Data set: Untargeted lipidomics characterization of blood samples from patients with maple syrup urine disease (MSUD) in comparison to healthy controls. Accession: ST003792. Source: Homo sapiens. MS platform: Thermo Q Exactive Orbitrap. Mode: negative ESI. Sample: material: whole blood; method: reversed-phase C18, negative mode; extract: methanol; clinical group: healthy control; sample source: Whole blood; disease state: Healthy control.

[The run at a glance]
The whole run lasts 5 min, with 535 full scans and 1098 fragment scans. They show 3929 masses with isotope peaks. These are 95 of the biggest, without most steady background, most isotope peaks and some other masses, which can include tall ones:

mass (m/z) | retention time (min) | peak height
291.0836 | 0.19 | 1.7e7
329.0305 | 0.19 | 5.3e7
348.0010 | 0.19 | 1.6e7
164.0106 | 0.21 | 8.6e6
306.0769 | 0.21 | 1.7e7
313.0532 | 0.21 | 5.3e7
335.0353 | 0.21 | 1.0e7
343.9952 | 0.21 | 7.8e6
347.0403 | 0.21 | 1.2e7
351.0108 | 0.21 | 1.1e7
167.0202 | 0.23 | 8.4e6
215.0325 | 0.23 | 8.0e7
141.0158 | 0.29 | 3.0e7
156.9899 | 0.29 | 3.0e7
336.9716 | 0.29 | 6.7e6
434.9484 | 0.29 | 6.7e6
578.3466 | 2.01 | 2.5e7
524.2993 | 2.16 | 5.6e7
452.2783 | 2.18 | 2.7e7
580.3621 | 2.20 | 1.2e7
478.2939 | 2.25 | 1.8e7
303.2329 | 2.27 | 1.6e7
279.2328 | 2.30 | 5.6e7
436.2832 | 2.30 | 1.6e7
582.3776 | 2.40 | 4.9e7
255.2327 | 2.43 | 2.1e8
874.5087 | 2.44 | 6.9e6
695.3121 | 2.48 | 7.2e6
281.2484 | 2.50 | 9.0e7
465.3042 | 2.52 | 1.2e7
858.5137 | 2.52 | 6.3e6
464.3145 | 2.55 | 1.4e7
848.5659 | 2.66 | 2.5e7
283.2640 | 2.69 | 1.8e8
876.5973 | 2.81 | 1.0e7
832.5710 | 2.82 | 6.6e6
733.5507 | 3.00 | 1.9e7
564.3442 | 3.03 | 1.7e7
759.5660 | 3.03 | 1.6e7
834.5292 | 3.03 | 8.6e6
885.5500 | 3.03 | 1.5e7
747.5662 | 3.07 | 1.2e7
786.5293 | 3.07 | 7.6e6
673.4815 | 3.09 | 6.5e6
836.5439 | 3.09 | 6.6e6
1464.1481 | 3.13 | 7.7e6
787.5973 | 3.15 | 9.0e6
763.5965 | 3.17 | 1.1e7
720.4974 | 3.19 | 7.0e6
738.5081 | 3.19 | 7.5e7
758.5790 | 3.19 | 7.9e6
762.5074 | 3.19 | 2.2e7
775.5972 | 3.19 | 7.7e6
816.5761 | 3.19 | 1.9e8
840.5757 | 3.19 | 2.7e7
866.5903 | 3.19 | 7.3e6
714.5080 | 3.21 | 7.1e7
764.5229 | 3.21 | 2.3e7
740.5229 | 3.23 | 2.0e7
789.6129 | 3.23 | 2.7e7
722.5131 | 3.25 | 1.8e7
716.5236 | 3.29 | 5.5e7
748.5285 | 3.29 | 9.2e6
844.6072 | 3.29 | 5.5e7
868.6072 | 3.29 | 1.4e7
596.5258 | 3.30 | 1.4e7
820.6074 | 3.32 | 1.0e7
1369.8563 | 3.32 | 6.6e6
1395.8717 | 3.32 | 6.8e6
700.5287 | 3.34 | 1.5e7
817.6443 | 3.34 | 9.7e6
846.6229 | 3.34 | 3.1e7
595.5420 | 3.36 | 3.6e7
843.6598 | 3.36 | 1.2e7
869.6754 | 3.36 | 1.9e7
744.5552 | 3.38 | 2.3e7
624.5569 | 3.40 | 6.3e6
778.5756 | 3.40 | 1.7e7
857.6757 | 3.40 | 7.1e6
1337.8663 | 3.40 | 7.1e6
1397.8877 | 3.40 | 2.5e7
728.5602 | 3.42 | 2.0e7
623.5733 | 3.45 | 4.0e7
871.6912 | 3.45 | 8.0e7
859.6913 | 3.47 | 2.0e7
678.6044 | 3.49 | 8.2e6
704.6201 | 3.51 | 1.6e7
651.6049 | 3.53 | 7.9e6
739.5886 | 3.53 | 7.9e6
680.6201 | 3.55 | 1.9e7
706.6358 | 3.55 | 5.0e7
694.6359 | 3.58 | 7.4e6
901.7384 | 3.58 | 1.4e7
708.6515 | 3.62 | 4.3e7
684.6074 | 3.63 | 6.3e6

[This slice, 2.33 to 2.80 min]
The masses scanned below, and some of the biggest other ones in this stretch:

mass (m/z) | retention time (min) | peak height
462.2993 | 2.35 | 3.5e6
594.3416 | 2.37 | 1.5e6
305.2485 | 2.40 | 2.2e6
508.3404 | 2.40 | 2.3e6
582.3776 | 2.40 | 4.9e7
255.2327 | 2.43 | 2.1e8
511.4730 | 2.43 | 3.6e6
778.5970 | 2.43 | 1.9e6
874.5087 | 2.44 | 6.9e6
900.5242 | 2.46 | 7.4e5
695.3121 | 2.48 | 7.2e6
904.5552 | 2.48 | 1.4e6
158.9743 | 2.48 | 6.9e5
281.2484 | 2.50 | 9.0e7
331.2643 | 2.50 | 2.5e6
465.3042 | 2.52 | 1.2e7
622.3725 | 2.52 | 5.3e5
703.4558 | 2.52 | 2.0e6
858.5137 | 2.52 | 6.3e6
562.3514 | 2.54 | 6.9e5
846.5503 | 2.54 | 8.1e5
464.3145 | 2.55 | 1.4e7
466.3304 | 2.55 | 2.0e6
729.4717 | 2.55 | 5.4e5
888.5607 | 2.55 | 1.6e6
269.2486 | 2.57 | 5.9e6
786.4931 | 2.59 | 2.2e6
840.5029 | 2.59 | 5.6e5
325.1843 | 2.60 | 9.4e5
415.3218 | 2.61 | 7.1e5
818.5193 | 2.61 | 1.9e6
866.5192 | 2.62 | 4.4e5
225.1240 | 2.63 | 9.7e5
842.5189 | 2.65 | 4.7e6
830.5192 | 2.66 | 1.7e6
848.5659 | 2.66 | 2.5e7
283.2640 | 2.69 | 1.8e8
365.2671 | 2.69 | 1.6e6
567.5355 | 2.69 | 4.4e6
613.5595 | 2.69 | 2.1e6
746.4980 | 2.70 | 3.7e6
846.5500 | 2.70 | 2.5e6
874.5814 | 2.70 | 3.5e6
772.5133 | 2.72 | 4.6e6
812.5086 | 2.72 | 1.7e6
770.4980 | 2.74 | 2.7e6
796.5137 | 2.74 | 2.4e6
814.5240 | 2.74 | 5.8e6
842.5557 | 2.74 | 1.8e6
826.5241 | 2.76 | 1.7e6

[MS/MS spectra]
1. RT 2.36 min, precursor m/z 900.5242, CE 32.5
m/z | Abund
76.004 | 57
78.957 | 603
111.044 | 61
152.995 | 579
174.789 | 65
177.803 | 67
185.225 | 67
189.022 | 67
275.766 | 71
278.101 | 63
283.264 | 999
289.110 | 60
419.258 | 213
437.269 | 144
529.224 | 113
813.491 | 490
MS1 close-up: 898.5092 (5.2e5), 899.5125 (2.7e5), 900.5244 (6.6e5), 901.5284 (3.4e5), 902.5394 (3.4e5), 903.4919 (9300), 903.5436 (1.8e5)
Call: A weak lead: PS 38:5;O2, C44H76NO12P, [M+CH3COO]-.
Peaks: 76.004 = CH2NO3-; 111.044 = C6H7O2-; 278.101 = C7H21NO8P-; 283.264 = C18H35O2-; 419.258 = C28H35O3-; 437.269 = C28H37O4-; 813.491 = C43H74O12P- (loss of C3H5NO2)

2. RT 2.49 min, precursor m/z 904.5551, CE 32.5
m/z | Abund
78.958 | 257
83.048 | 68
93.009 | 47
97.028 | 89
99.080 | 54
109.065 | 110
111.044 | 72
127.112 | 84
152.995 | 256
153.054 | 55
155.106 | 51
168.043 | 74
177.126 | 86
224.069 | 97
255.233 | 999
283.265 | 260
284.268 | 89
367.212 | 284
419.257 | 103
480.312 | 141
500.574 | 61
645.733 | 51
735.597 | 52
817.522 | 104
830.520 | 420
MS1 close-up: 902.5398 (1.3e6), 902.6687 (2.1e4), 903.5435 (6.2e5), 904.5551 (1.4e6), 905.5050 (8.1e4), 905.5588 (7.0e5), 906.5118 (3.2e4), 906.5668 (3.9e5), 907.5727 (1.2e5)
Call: [M+CH3COO]- of C44H80NO12P; a weak lead is CCCCCCCCCCCCCCCC(=O)OCC(COP(=O)([O-])OCC[N+](C)(C)C)OC(=O)CCCC=CCC1C2CC(OO2)C1C=CC(CCCCC)OO or something close to it.
Peaks: 127.112 = C8H15O-; 168.043 = C4H11NO4P-; 224.069 = C7H15NO5P-; 255.233 = C16H31O2-; 367.212 = C20H31O6-; 419.257 = C21H40O6P-; 480.312 = C30H42NO4-; 817.522 = C43H78O12P- (loss of C3H5NO2); 830.520 = C43H77NO12P- (loss of C3H6O2)
Possible structures for C44H80NO12P [M+CH3COO]- (probability): CCCCCCCCCCCCCCCC(=O)OCC(COP(=O)([O-])OCC[N+](C)(C)C)OC(=O)CCCC=CCC1C2CC(OO2)C1C=CC(CCCCC)OO (0.33); CCC=CCC(O)C=CC1OC(O)CC(O)C1CC=CCCCC(=O)OC(COC(=O)CCCCCCCCCCCCCCC)COP(=O)([O-])OCC[N+](C)(C)C (0.18); something else (0.49)

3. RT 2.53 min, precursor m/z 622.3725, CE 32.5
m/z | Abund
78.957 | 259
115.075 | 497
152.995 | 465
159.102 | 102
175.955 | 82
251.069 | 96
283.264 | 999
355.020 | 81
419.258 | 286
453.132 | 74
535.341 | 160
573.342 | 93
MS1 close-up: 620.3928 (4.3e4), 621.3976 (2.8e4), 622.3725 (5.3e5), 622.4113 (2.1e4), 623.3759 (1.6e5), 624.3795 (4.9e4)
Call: The fragments point to phosphatidylserine: PS 6:0_18:0, C30H58NO10P, [M-H]-. Branching and the place of the chain on the backbone are not determined.
Peaks: 159.102 = C8H15O3-; 251.069 = C9H16O6P-; 283.264 = C18H35O2-; 535.341 = C27H52O8P- (loss of C3H5NO2)

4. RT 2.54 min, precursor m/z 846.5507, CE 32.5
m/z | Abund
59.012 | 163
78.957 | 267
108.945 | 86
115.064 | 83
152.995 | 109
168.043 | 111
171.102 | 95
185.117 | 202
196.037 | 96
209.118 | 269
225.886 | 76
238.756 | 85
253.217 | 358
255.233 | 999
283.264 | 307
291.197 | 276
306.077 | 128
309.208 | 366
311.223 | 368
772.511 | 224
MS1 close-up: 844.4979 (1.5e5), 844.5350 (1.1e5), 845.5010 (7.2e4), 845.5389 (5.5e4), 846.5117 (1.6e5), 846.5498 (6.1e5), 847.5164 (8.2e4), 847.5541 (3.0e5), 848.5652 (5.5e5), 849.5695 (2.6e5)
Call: Tentative composition C44H81NO12P-.
Peaks: 168.043 = C4H11NO4P-; 171.102 = C9H15O3-; 196.037 = C5H11NO5P-; 209.118 = C12H17O3-; 253.217 = C16H29O2-; 255.233 = C16H31O2-; 283.264 = C18H35O2-; 291.197 = C18H27O3-; 306.077 = C18H12NO4-; 309.208 = C18H29O4-; 311.223 = C18H31O4-; 772.511 = C41H75NO10P- (loss of C3H6O2)

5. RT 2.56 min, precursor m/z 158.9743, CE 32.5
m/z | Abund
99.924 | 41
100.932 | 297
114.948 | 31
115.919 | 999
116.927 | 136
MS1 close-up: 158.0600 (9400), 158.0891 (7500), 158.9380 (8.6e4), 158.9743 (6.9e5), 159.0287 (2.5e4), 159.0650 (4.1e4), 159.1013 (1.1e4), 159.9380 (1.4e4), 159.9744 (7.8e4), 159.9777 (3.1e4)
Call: Reads as inorganic or metal-containing ion.

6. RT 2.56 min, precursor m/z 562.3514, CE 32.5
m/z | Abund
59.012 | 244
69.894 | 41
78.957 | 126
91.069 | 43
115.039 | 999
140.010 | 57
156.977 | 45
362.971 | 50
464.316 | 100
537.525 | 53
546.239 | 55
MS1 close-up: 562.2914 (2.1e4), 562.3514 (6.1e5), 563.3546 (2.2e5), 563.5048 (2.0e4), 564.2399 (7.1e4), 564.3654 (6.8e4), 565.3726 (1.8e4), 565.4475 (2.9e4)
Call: Tentative composition C28H53NO8P-. A better scan would help confirm this.

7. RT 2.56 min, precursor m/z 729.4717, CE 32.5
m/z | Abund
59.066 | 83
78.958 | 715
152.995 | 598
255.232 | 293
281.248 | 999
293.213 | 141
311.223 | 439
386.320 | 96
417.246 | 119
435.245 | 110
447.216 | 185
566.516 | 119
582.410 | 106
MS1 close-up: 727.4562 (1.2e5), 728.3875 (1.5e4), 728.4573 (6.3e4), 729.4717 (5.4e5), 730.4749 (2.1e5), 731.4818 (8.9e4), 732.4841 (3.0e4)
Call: Tentative composition C39H70O10P-.
Peaks: 152.995 = C3H6O5P-; 255.232 = C16H31O2-; 281.248 = C18H33O2-; 293.213 = C18H29O3-; 311.223 = C18H31O4-; 447.216 = C21H36O8P-

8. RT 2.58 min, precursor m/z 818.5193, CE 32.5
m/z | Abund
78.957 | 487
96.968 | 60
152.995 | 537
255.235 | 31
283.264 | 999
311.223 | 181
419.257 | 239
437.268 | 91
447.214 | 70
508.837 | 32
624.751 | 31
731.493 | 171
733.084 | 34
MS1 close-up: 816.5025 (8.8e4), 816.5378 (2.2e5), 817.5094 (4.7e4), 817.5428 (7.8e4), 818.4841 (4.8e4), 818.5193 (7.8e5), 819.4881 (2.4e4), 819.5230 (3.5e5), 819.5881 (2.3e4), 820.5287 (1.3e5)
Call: The ion is C42H77NO12P-. Class: Glycerophospholipids.
Peaks: 152.995 = C3H6O5P-; 283.264 = C18H35O2-; 311.223 = C18H31O4-; 419.257 = C21H40O6P-; 437.268 = C28H37O4-; 447.214 = C21H36O8P-

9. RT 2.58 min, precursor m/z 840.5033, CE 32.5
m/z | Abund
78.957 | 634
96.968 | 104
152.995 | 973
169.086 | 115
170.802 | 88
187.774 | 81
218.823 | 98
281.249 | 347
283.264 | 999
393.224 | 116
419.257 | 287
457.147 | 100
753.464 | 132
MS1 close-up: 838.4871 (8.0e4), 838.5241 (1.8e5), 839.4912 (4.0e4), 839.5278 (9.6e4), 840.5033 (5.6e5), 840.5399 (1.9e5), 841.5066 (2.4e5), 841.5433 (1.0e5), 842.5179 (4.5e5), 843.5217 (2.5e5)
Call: The ion is C42H76NNaO12P-. Class: Glycerophospholipids. This ion alone may not settle the call.
Peaks: 169.086 = C9H13O3-; 281.249 = C18H33O2-; 283.264 = C18H35O2-

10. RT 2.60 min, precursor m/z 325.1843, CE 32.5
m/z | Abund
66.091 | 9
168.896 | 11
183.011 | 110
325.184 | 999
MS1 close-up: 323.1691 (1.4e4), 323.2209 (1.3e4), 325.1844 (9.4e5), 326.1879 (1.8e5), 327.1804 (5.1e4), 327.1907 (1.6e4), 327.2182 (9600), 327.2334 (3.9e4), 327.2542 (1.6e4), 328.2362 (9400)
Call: Ion C18H29O3S-, likely [M-H]- of C18H30O3S; structure open. Class: Benzene and substituted derivatives.
Peaks: 183.011 = C8H7O3S- (loss of C10H22); 325.184 = C18H29O3S- precursor

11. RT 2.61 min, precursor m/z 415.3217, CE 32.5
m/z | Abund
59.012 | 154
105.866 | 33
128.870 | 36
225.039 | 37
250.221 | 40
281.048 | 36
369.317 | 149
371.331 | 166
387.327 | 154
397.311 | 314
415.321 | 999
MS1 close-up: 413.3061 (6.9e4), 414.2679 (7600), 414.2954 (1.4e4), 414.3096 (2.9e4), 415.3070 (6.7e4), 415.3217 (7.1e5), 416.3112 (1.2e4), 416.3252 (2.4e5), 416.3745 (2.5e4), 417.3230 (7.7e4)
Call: The ion is C27H43O3-.
Peaks: 369.317 = C26H41O- (loss of CH2O2); 371.331 = C26H43O- (loss of CO2); 387.327 = C26H43O2- (loss of CO); 397.311 = C27H41O2- (loss of H2O); 415.321 = C27H43O3- precursor

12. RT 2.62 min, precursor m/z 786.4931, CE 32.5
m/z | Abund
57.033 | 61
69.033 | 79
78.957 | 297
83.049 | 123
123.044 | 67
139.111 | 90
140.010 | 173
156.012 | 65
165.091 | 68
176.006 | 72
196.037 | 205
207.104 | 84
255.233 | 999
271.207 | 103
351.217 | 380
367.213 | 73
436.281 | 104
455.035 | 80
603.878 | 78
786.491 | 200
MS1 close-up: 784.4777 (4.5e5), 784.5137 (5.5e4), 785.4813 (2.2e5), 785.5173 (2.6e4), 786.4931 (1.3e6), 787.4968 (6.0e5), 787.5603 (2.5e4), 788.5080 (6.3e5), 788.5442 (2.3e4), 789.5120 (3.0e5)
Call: Ion C41H73NO11P-, likely [M-H]- of C41H74NO11P; structure open.
Peaks: 123.044 = C7H7O2-; 140.010 = C6H4O4-•; 165.091 = C10H13O2-; 196.037 = C5H11NO5P-; 255.233 = C16H31O2-; 271.207 = C19H27O-; 351.217 = C20H31O5-; 367.213 = C20H31O6-; 786.491 = C41H73NO11P- precursor

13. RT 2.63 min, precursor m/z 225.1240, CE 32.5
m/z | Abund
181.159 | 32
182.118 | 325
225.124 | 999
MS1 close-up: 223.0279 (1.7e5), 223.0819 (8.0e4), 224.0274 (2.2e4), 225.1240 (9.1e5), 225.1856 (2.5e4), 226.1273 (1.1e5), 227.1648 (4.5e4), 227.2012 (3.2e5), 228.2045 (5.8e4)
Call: Ion C11H17N2O3-, likely [M-H]- of C11H18N2O3; structure open. Class: Diazines. A better scan would help confirm this.
Peaks: 182.118 = C10H16NO2- (loss of HNCO); 225.124 = C11H17N2O3- precursor
Possible structures for C11H18N2O3 [M-H]- (probability): pentobarbital, CCCC(C)C1(CC)C(=O)NC(=O)NC1=O (0.24); Amobarbital, CCC1(CCC(C)C)C(=O)N=C(O)NC1=O (0.20); 5-ethyl-5-pentan-3-yl-1,3-diazinane-2,4,6-trione, CCC(CC)C1(CC)C(=O)NC(=O)NC1=O (0.04); 5-ethyl-5-(2-methylbutyl)-1,3-diazinane-2,4,6-trione, CCC(C)CC1(CC)C(=O)NC(=O)NC1=O (0.03); something else (0.49)

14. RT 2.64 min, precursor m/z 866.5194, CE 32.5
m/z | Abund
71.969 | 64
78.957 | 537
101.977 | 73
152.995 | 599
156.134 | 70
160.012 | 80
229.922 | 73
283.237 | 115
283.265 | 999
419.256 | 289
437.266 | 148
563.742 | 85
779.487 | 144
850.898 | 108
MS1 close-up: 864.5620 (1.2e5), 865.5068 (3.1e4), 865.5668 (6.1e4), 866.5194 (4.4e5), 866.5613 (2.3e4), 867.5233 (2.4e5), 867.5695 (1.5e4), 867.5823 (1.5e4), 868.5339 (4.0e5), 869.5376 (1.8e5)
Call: The ion is C46H77NO12P-. Class: Glycerophospholipids.
Peaks: 152.995 = C3H6O5P-; 283.265 = C18H35O2-; 419.256 = C21H40O6P-; 437.266 = C21H42O7P-; 779.487 = C43H72O10P- (loss of C3H5NO2)

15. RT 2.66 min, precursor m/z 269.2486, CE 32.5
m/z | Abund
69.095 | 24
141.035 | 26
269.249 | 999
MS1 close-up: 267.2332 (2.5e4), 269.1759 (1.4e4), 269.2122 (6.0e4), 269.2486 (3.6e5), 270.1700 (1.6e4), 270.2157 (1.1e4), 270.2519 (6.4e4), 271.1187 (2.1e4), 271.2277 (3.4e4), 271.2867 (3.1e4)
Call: Tentative composition C17H33O2-. A better scan would help confirm this.

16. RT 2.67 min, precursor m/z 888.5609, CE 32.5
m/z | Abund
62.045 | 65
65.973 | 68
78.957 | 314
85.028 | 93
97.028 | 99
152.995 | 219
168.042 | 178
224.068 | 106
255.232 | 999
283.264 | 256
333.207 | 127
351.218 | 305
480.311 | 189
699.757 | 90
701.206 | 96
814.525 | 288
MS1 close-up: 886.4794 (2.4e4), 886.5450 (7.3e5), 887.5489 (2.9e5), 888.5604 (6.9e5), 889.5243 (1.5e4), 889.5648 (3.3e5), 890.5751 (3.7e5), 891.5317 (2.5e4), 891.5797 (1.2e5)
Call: Tentative composition C46H83NO13P-.
Peaks: 168.042 = C4H11NO4P-; 224.068 = C11H12O5-•; 255.232 = C16H31O2-; 283.264 = C18H35O2-; 333.207 = C20H29O4-; 351.218 = C20H31O5-; 480.311 = C30H42NO4-; 814.525 = C43H77NO11P- (loss of C3H6O2)

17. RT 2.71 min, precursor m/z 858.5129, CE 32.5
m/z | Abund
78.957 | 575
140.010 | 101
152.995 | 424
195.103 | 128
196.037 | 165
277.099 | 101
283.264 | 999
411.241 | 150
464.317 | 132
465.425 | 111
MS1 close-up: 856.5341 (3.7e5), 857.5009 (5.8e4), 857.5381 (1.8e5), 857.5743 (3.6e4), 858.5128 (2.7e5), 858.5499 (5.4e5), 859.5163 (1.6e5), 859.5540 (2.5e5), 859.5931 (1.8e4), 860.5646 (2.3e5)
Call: Tentative composition C44H77NO13P-. The spectrum may be mixed.
Peaks: 195.103 = C11H15O3-; 196.037 = C9H8O5-•; 277.099 = C15H18O3P-; 283.264 = C18H35O2-; 411.241 = C25H33NO4-•; 464.317 = C30H42NO3-

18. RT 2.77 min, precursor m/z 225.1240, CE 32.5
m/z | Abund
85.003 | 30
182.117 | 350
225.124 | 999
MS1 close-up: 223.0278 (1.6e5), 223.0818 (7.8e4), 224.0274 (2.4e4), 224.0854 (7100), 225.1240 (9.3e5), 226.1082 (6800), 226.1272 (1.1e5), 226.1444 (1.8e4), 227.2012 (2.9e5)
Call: The ion is C11H17N2O3-. A better scan would help confirm this.

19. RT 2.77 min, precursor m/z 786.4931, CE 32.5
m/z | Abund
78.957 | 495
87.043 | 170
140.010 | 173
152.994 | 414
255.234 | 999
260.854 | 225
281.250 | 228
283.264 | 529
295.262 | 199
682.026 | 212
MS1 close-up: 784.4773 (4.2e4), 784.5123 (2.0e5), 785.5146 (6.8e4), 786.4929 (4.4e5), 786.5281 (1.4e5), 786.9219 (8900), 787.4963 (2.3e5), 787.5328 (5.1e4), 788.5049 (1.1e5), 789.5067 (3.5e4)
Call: Tentative composition C41H73NO11P-.

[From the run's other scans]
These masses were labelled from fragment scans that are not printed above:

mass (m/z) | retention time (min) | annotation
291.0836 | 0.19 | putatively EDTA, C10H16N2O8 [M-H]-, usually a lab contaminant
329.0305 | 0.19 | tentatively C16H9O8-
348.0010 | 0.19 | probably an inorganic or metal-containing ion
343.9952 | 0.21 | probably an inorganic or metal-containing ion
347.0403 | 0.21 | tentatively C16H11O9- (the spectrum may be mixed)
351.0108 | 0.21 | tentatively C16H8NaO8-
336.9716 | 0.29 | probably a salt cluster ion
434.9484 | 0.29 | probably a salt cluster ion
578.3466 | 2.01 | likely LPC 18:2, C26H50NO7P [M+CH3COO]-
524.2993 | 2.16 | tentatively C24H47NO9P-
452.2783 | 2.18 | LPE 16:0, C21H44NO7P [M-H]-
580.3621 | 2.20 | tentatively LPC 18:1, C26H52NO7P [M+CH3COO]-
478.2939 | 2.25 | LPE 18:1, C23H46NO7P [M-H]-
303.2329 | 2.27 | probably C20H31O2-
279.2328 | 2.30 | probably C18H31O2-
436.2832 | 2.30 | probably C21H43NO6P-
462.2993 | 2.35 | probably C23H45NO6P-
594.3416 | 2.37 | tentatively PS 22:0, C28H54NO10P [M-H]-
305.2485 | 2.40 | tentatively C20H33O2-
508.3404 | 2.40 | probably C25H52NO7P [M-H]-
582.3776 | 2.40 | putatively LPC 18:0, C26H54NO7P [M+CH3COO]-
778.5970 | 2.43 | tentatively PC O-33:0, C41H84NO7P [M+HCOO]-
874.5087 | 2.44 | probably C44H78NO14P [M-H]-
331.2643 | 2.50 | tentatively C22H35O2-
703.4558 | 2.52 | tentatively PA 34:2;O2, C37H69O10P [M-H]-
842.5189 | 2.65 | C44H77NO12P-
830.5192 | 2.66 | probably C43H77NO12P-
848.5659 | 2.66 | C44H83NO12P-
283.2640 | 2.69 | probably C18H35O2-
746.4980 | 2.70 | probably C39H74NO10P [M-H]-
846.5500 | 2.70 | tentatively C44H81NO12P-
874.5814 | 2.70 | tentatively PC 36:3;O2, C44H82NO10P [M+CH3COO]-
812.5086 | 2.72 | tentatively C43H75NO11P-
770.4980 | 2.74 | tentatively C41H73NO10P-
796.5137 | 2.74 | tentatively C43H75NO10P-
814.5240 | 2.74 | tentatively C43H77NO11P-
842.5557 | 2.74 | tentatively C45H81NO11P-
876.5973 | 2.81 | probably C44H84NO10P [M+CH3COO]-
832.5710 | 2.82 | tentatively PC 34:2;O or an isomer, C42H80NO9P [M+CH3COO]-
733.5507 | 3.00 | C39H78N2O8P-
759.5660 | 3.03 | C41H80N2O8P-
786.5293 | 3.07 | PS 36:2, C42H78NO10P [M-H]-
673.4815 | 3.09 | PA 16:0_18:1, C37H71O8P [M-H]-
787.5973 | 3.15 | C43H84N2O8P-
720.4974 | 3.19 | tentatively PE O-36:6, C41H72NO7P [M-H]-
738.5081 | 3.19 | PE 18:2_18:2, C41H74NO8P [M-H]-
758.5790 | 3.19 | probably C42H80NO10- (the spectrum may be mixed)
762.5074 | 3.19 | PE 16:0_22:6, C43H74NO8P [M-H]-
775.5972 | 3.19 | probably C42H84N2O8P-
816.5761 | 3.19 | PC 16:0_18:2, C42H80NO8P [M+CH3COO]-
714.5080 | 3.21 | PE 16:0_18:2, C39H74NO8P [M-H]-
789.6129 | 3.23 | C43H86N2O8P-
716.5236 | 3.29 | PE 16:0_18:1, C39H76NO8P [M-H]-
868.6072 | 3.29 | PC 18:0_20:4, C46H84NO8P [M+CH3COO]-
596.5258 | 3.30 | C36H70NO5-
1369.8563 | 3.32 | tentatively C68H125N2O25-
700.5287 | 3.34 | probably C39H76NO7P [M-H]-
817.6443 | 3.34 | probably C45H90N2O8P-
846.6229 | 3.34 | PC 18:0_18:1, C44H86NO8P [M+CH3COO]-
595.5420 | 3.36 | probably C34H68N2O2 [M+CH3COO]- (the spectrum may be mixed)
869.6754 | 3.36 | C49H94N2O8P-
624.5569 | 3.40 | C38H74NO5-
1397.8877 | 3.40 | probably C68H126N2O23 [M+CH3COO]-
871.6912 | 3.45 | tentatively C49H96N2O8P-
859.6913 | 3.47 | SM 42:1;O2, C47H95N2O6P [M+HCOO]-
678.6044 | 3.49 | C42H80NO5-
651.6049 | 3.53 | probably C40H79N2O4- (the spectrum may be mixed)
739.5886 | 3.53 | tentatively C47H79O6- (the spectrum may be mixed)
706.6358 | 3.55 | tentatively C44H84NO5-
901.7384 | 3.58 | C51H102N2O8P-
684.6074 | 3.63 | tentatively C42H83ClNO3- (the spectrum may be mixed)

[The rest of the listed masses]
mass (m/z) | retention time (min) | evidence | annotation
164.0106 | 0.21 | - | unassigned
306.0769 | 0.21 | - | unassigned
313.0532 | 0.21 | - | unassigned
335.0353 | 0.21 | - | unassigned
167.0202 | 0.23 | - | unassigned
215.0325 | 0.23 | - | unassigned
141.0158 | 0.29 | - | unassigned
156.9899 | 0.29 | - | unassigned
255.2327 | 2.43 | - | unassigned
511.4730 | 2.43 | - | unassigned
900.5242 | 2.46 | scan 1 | tentatively PS 38:5;O2, C44H76NO12P [M+CH3COO]-
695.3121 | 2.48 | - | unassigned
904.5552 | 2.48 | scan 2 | tentatively CCCCCCCCCCCCCCCC(=O)OCC(COP(=O)([O-])OCC[N+](C)(C)C)OC(=O)CCCC=CCC1C2CC(OO2)C1C=CC(CCCCC)OO or an isomer, C44H80NO12P [M+CH3COO]-
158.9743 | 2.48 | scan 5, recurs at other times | probably an inorganic or metal-containing ion (perhaps background, or a peak's tail)
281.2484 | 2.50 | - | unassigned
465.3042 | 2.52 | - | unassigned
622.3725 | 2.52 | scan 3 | PS 6:0_18:0, C30H58NO10P [M-H]-
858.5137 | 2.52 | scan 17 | tentatively C44H77NO13P- (the spectrum may be mixed)
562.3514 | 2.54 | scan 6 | tentatively C28H53NO8P-
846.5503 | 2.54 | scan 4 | tentatively C44H81NO12P-
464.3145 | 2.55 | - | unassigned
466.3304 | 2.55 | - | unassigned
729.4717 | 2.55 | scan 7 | tentatively C39H70O10P-
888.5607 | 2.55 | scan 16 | tentatively C46H83NO13P-
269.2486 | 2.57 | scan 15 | tentatively C17H33O2-
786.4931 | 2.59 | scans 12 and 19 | probably C41H74NO11P [M-H]-
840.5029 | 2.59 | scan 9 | probably C42H76NNaO12P-
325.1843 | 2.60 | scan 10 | probably C18H30O3S [M-H]-
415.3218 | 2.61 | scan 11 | C27H43O3-
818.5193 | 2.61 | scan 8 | C42H77NO12P-
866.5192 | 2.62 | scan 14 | C46H77NO12P-
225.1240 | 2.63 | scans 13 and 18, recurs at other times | probably C11H18N2O3 [M-H]- (perhaps background, or a peak's tail)
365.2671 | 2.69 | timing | probably [M-H+CH3COONa]- of the molecule that gives 283.2640 (C18H36O2)
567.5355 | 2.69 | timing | probably [2M-H]- of the molecule that gives 283.2640 (C18H36O2)
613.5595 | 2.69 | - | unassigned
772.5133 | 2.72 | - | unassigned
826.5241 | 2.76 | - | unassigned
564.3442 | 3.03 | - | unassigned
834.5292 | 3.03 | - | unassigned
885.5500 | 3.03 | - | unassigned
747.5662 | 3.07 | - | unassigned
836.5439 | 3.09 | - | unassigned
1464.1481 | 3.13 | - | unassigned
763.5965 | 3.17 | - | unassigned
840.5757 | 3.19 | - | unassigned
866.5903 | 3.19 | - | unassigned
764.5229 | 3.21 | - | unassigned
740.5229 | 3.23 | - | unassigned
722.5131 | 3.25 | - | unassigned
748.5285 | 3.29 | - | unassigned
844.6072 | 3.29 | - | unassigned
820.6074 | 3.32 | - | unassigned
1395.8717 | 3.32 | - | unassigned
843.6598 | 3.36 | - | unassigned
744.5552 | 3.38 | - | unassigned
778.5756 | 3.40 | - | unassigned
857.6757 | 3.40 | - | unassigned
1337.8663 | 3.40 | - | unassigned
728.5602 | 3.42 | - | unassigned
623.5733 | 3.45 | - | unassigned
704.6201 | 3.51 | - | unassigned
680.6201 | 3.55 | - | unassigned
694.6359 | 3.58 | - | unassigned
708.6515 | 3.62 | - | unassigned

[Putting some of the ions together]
- At 2.69 min, 3 masses probably come from one molecule, C18H36O2: 283.2640 [M-H]-, 365.2671 [M-H+CH3COONa]- and 567.5355 [2M-H]-.